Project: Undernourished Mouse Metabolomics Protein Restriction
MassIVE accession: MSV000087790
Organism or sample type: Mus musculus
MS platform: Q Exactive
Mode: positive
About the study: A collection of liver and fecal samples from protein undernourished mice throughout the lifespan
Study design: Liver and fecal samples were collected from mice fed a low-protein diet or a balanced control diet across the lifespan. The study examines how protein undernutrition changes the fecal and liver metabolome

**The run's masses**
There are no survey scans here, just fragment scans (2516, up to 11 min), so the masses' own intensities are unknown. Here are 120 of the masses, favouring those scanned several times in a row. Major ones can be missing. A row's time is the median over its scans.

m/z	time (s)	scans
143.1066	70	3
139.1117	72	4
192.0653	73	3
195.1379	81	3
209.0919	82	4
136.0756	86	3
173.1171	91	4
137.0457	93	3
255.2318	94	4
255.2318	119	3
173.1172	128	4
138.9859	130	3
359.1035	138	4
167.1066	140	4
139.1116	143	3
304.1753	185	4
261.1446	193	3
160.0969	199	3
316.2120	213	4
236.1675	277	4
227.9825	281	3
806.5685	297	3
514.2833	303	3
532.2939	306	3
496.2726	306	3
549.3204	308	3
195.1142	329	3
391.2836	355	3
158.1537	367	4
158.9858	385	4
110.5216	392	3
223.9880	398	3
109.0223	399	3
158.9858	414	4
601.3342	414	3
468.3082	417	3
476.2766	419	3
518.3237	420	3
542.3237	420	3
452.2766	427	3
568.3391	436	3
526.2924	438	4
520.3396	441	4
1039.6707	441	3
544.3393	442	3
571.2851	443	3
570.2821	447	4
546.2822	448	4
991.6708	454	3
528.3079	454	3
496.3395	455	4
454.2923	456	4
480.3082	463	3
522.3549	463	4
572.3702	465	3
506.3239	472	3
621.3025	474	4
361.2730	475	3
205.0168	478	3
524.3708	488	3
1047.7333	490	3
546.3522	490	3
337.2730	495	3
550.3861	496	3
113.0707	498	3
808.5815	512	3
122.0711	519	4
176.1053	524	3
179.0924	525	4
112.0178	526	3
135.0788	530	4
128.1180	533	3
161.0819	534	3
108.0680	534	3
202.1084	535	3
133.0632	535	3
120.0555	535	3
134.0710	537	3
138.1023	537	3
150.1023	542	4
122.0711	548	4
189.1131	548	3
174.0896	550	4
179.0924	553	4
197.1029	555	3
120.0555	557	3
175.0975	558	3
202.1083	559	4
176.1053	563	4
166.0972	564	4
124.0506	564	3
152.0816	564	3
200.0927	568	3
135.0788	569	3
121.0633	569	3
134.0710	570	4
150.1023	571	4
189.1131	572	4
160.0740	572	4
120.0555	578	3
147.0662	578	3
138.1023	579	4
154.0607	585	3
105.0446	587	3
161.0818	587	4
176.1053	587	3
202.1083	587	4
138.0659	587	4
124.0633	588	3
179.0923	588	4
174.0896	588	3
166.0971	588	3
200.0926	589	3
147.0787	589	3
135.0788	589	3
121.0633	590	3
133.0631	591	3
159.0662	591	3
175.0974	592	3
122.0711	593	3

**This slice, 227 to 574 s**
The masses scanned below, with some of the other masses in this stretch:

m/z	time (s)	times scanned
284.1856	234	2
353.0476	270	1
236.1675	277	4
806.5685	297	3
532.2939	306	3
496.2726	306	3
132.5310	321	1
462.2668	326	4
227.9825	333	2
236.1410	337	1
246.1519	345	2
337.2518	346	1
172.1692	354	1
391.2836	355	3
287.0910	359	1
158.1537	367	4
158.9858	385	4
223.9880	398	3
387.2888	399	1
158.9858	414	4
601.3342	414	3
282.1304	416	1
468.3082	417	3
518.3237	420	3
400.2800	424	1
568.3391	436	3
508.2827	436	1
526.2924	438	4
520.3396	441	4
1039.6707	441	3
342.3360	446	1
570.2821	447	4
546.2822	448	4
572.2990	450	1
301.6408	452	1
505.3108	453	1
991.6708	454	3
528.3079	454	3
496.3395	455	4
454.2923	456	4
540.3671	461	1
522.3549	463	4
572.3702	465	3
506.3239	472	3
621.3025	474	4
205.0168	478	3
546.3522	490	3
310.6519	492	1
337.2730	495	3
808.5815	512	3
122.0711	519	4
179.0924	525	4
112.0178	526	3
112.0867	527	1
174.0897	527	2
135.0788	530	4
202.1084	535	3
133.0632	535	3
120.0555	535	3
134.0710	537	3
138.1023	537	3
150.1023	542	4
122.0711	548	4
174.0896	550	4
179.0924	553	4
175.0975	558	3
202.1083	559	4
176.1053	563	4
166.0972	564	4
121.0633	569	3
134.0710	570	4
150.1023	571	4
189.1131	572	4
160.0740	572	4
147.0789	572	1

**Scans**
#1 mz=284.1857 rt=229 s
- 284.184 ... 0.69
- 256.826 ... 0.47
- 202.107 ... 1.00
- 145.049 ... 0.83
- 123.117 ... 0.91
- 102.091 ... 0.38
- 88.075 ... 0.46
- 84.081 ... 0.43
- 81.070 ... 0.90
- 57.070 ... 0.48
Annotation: Tentative composition C15H26NO4+.
Assigned peaks:
- m/z 57.070 C4H9+
- m/z 81.070 C6H9+
- m/z 84.081 C5H10N+
- m/z 88.075 C4H10NO+ loss of C11H16O3
- m/z 102.091 C5H12NO+ loss of C10H14O3
- m/z 123.117 C9H15+ loss of C6H11NO4
- m/z 145.049 C6H9O4+ loss of C9H17N
- m/z 202.107 C9H16NO4+ loss of C6H10
- m/z 284.184 C15H26NO4+ precursor

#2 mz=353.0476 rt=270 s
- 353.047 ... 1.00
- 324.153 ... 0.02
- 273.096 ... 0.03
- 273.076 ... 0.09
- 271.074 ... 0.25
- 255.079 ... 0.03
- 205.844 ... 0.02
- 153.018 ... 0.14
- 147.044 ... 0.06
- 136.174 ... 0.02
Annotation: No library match. Formula candidates: C19H13O5S+ 0.83. If C19H13O5S+: assigned product ions: 271.074 C19H11O2+, 255.079 C19H11O+, 153.018 C7H5O4+, 147.044 C9H7O2+.

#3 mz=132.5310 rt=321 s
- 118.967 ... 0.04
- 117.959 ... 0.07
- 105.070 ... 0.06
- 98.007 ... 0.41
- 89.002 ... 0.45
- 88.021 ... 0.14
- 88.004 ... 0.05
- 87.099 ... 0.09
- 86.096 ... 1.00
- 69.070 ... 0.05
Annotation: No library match. No confident formula.

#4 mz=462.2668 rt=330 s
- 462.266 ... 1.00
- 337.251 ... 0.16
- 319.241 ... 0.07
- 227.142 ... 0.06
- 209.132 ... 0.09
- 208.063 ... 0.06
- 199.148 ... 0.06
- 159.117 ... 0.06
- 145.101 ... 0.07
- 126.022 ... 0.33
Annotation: Tentative composition C26H40NO4S+.
Assigned peaks:
- m/z 126.022 C2H8NO3S+
- m/z 145.101 C11H13+
- m/z 159.117 C12H15+
- m/z 199.148 C15H19+
- m/z 208.063 C7H14NO4S+
- m/z 209.132 C16H17+
- m/z 227.142 C16H19O+
- m/z 319.241 C24H31+
- m/z 337.251 C24H33O+ loss of C2H7NO3S
- m/z 462.266 C26H40NO4S+ precursor

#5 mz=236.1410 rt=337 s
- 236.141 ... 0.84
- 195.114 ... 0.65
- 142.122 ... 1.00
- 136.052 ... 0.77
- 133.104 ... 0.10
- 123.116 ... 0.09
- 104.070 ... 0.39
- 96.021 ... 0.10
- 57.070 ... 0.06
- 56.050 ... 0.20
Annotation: Tentative composition C10H23NO3P+. This ion alone may not settle the call.
Assigned peaks:
- m/z 56.050 C3H6N+ loss of C7H17O3P
- m/z 57.070 C4H9+ loss of C6H14NO3P
- m/z 123.116 C9H15+
- m/z 195.114 C8H20O3P+ loss of C2H3N
- m/z 236.141 C10H23NO3P+ precursor

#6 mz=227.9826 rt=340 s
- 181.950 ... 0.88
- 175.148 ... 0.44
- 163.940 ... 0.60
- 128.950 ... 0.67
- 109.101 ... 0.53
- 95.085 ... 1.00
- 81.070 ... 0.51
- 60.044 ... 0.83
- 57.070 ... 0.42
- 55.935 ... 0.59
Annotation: Reads as inorganic or metal-containing ion.

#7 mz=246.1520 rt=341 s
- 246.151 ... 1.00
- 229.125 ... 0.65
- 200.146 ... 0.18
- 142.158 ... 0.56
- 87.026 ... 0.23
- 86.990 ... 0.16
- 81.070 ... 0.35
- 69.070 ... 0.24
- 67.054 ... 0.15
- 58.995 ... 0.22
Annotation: [M+H]+ of C12H23NO2S; best candidate, uncertain: 2-octyl-1,3-thiazolidine-4-carboxylic acid, CCCCCCCCC1NC(C(=O)O)CS1. Class: Carboxylic acids and derivatives.
Structure candidates for C12H23NO2S [M+H]+, most likely first:
- 2-octyl-1,3-thiazolidine-4-carboxylic acid, CCCCCCCCC1NC(C(=O)O)CS1, p=70%
- other, p=30%
Assigned peaks:
- m/z 58.995 C2H3S+ loss of C10H21NO2
- m/z 67.054 C5H7+ loss of C7H17NO2S
- m/z 69.070 C5H9+ loss of C7H15NO2S
- m/z 81.070 C6H9+ loss of C6H15NO2S
- m/z 86.990 C3H3OS+ loss of C9H21NO
- m/z 87.026 C4H7S+ loss of C8H17NO2
- m/z 142.158 C9H20N+ loss of C3H4O2S
- m/z 200.146 C11H22NS+ loss of CH2O2
- m/z 229.125 C12H21O2S+ loss of NH3
- m/z 246.151 C12H24NO2S+ precursor

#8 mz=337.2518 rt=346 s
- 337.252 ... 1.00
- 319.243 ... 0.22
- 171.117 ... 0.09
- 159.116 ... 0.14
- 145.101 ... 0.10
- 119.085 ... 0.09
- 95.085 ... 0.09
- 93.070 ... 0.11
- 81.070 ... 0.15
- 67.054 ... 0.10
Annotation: Tentative composition C24H33O+. May be an in-source fragment.
Assigned peaks:
- m/z 67.054 C5H7+
- m/z 81.070 C6H9+
- m/z 93.070 C7H9+
- m/z 95.085 C7H11+
- m/z 119.085 C9H11+
- m/z 145.101 C11H13+ loss of C13H20O
- m/z 159.116 C12H15+ loss of C12H18O
- m/z 171.117 C13H15+ loss of C11H18O
- m/z 337.252 C24H33O+ precursor

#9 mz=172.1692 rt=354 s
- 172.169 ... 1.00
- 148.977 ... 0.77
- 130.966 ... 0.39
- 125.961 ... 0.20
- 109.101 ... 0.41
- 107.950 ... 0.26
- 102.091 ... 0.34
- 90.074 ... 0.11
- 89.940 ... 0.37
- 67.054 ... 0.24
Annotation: Likely formula C10H21NO ([M+H]+, ion C10H22NO+).

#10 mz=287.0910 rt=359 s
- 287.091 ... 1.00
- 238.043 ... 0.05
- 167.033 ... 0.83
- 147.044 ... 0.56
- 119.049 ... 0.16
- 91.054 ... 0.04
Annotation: Likely Sakuranetin, COc1cc(O)c2c(c1)OC(c1ccc(O)cc1)CC2=O or a close isomer (C16H14O5, [M+H]+).
Structure candidates for C16H14O5 [M+H]+, most likely first:
- Sakuranetin, COc1cc(O)c2c(c1)OC(c1ccc(O)cc1)CC2=O, p=38%
- Poriol, Cc1c(O)cc2c(c1O)C(=O)CC(c1ccc(O)cc1)O2, p=5%
- COc1cc(O)cc2c1C(=O)CC(c1ccc(O)cc1)O2, p=4%
- Helichrysetin, COc1cc(O)cc(O)c1C(=O)C=Cc1ccc(O)cc1, p=3%
- other, p=50%
Assigned peaks:
- m/z 91.054 C7H7+ loss of C9H8O5
- m/z 119.049 C8H7O+ loss of C8H8O4
- m/z 147.044 C9H7O2+ loss of C7H8O3
- m/z 167.033 C8H7O4+ loss of C8H8O
- m/z 287.091 C16H15O5+ precursor

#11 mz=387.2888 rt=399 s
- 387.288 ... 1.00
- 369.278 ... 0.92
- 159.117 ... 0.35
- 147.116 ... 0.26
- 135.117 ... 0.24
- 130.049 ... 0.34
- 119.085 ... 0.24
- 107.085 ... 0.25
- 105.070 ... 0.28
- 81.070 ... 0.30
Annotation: Likely COC(=O)CCC(C)C1CCC2C3C(O)C(O)C4CC(O)CCC4(C)C3CCC12C or a close isomer (C25H42O5, [M+H-2H2O]+). Class: Steroids and steroid derivatives.
Structure candidates, most likely first:
- COC(=O)CCC(C)C1CCC2C3C(O)C(O)C4CC(O)CCC4(C)C3CCC12C as [M+H-2H2O]+, p=22%
- COC(=O)CCC(C)C1CCC2C3C(O)CC4(O)CC(O)CCC4(C)C3CCC12C as [M+H-2H2O]+, p=8%
- COC(=O)CCC(C)C1CCC2C3CC(=O)C4CC(O)CCC4(C)C3CCC12C as [M+H-H2O]+, p=4%
- other, p=66%
Assigned peaks:
- m/z 81.070 C6H9+
- m/z 105.070 C8H9+
- m/z 107.085 C8H11+
- m/z 119.085 C9H11+
- m/z 135.117 C10H15+
- m/z 147.116 C11H15+
- m/z 159.117 C12H15+
- m/z 369.278 C25H37O2+ loss of H2O
- m/z 387.288 C25H39O3+ precursor

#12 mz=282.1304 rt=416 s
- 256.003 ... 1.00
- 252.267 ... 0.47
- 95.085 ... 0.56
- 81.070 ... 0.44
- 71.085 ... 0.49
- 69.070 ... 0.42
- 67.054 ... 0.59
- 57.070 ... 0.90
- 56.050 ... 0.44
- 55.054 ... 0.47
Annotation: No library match. No confident formula. Small ions: 95.085 C7H11+, 81.070 C6H9+, 71.085 C5H11+, 69.070 C5H9+, 67.054 C5H7+, 57.070 C4H9+, 56.050 C3H6N+, 55.054 C4H7+.

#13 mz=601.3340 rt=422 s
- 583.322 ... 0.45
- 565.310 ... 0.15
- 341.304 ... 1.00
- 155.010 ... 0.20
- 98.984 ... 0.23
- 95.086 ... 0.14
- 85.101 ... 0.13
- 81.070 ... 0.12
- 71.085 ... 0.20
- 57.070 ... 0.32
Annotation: Probably LPI 18:0, C27H53O12P, as [M+H]+.
Assigned peaks:
- m/z 57.070 C4H9+
- m/z 71.085 C5H11+
- m/z 81.070 C6H9+
- m/z 85.101 C6H13+
- m/z 95.086 C7H11+
- m/z 98.984 H4O4P+
- m/z 155.010 C3H8O5P+
- m/z 341.304 C21H41O3+
- m/z 565.310 C27H50O10P+ loss of 2 H2O
- m/z 583.322 C27H52O11P+ loss of H2O

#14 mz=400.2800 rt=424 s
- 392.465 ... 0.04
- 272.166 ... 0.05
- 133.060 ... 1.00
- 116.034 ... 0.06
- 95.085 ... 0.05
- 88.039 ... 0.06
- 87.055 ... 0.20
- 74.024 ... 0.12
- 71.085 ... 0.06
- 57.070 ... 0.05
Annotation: [M+H]+ of C20H37N3O5; a weak lead is CCCCCCCCCCCCCC(=O)NCC(=O)NC(CC(N)=O)C(=O)O or something close to it. Class: Carboxylic acids and derivatives.
Assigned peaks:
- m/z 57.070 C4H9+
- m/z 71.085 C5H11+
- m/z 74.024 C2H4NO2+
- m/z 87.055 C3H7N2O+
- m/z 88.039 C3H6NO2+
- m/z 95.085 C7H11+
- m/z 116.034 C4H6NO3+
- m/z 133.060 C4H9N2O3+

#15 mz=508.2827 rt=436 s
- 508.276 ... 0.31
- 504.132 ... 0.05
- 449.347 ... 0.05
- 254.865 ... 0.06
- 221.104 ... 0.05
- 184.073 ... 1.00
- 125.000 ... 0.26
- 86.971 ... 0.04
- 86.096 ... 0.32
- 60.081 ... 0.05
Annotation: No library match. Formula candidates: C27H43NO6P+ 0.10. Small ions: 86.096 C5H12N+, 60.081 C3H10N+.

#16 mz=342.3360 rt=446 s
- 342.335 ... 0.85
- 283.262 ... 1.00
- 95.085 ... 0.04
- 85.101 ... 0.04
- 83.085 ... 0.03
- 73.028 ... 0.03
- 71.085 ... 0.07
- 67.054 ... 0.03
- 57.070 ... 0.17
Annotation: Likely hexadecanoylcholine, CCCCCCCCCCCCCCCC(=O)OCC[N+](C)(C)C or a close isomer (C21H44NO2, [M]+). Class: Organonitrogen compounds.
Assigned peaks:
- m/z 57.070 C4H9+
- m/z 71.085 C5H11+
- m/z 95.085 C7H11+
- m/z 283.262 C18H35O2+ loss of C3H9N
- m/z 342.335 C21H44NO2+ precursor

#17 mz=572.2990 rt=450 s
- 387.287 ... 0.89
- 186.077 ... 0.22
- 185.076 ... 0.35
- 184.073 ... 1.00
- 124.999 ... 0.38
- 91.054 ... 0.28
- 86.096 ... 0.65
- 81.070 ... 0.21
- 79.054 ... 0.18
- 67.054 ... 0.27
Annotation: Tentatively the lipid LPS 22:5 (C28H46NO9P, [M+H]+).
Assigned peaks:
- m/z 67.054 C5H7+
- m/z 79.054 C6H7+
- m/z 81.070 C6H9+
- m/z 86.096 C5H12N+
- m/z 91.054 C7H7+
- m/z 124.999 C2H6O4P+
- m/z 184.073 C5H15NO4P+
- m/z 387.287 C25H39O3+ loss of C3H8NO6P

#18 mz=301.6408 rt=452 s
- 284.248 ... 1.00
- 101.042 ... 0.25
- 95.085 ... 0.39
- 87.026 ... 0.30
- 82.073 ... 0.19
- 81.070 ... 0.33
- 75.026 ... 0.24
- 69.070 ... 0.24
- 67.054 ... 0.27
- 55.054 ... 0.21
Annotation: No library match. No confident formula. Small ions: 95.085 C7H11+, 81.070 C6H9+, 69.070 C5H9+, 67.054 C5H7+, 55.054 C4H7+.

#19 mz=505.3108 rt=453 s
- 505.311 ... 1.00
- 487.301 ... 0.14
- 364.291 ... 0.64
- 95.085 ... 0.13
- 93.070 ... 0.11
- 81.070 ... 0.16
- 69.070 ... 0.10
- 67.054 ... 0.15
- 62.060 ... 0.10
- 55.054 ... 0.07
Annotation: Composition C25H47NO7P+; not identified further. Class: Glycerophospholipids. The selected precursor is its M+1 isotope peak.

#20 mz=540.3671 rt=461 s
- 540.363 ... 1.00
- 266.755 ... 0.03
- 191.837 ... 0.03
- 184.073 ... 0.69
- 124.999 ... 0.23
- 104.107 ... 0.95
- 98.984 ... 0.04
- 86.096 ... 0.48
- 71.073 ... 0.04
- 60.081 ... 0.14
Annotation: Likely formula C26H54NO8P ([M+H]+, ion C26H55NO8P+). Class: Glycerophospholipids.
Assigned peaks:
- m/z 60.081 C3H10N+
- m/z 86.096 C5H12N+
- m/z 104.107 C5H14NO+
- m/z 124.999 C2H6O4P+
- m/z 184.073 C5H15NO4P+
- m/z 540.363 C26H55NO8P+ precursor

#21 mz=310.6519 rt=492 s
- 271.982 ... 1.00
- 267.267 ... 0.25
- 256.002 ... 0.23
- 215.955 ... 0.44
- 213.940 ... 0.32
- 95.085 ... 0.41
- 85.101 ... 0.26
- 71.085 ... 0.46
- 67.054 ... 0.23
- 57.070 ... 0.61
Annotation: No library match. No confident formula. Small ions: 95.085 C7H11+, 85.101 C6H13+, 71.085 C5H11+, 67.054 C5H7+, 57.070 C4H9+.

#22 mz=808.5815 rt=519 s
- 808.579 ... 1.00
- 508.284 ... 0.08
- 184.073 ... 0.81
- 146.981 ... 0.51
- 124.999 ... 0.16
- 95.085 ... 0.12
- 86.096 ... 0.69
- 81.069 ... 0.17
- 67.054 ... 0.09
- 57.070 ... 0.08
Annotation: Tentative composition C44H84NNaO8P+.
Assigned peaks:
- m/z 57.070 C4H9+
- m/z 67.054 C5H7+
- m/z 81.069 C6H9+
- m/z 86.096 C5H12N+
- m/z 95.085 C7H11+
- m/z 146.981 C2H5NaO4P+
- m/z 808.579 C44H84NNaO8P+ precursor

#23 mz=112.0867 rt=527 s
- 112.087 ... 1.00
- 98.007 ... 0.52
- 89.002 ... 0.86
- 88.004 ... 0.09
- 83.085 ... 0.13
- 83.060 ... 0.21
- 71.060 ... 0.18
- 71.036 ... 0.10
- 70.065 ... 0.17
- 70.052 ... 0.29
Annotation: Likely formula C5H9N3 ([M+H]+, ion C5H10N3+).

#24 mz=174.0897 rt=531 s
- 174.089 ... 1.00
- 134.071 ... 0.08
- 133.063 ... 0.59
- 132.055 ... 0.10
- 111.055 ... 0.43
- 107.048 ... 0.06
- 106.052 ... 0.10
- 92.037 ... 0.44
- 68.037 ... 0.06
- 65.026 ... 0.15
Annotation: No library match. No confident formula. Small ions: 134.071 C7H8N3+, 132.055 C7H6N3+.

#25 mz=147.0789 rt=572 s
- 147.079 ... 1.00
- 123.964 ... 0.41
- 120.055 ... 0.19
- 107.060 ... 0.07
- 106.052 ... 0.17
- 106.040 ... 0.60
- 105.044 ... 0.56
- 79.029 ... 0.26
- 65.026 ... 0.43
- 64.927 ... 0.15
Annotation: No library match. No confident formula. Small ions: 120.055 C6H6N3+, 107.060 C6H7N2+, 106.040 C5H4N3+, 105.044 C6H5N2+, 79.029 C4H3N2+.

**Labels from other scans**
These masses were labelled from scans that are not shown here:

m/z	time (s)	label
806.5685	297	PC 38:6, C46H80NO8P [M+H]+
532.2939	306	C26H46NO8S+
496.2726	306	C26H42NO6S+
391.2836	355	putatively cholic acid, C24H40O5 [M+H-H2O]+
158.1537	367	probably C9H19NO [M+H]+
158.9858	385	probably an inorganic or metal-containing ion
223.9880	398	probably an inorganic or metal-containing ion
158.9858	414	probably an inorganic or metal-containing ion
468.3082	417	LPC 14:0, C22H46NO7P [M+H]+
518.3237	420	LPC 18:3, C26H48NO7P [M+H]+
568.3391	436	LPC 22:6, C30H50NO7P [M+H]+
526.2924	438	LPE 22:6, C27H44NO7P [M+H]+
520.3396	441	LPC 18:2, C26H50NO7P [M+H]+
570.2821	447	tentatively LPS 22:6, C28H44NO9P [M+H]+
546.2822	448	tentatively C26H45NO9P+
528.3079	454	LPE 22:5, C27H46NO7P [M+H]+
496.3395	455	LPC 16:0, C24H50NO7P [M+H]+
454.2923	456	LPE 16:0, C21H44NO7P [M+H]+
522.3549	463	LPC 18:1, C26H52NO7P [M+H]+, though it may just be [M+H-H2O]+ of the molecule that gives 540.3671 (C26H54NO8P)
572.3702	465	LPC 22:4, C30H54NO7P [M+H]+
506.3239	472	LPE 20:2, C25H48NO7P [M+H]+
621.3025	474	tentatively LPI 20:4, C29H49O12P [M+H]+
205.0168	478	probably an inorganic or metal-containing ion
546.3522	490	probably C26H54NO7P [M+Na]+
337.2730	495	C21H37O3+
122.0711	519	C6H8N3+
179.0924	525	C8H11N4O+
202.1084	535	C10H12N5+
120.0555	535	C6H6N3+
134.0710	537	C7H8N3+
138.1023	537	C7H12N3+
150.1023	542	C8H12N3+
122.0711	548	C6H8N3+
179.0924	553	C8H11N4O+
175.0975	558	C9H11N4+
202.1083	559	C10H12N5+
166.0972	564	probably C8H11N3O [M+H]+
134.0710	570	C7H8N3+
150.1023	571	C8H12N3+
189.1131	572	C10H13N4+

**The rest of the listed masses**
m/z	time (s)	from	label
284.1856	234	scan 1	tentatively C15H26NO4+
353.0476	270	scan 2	unknown
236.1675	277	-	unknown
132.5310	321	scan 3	unknown
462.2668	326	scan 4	tentatively C26H40NO4S+
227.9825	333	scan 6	probably an inorganic or metal-containing ion
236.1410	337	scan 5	tentatively C10H23NO3P+
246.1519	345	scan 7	tentatively 2-octyl-1,3-thiazolidine-4-carboxylic acid, C12H23NO2S [M+H]+
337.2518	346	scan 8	tentatively C24H33O+
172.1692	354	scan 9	probably C10H21NO [M+H]+
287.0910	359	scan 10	likely Sakuranetin or an isomer, C16H14O5 [M+H]+
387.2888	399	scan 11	likely COC(=O)CCC(C)C1CCC2C3C(O)C(O)C4CC(O)CCC4(C)C3CCC12C or an isomer, C25H42O5 [M+H-2H2O]+
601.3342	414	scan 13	likely LPI 18:0, C27H53O12P [M+H]+
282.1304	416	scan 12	unknown
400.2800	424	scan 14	tentatively CCCCCCCCCCCCCC(=O)NCC(=O)NC(CC(N)=O)C(=O)O or an isomer, C20H37N3O5 [M+H]+
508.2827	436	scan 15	unknown
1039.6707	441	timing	probably [2M+H]+ of the molecule that gives 520.3396 (LPC 18:2)
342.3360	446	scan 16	likely hexadecanoylcholine or an isomer, C21H44NO2 [M]+
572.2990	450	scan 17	tentatively LPS 22:5, C28H46NO9P [M+H]+
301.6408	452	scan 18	unknown
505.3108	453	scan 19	perhaps an isotope peak of C25H47NO7P+
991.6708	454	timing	probably [2M+H]+ of the molecule that gives 496.3395 (LPC 16:0)
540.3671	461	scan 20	probably C26H54NO8P [M+H]+
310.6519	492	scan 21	unknown
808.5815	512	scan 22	tentatively C44H84NNaO8P+
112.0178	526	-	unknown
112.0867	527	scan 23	probably C5H9N3 [M+H]+
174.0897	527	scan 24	unknown
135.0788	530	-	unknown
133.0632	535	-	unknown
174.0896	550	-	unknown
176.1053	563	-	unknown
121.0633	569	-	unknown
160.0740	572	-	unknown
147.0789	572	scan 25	unknown

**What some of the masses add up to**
- At 441 s, 2 masses probably come from one molecule, LPC 18:2 (C26H50NO7P): 520.3396 [M+H]+ and 1039.6707 [2M+H]+.
- At 455 s, 2 masses probably come from one molecule, LPC 16:0 (C24H50NO7P): 496.3395 [M+H]+ and 991.6708 [2M+H]+.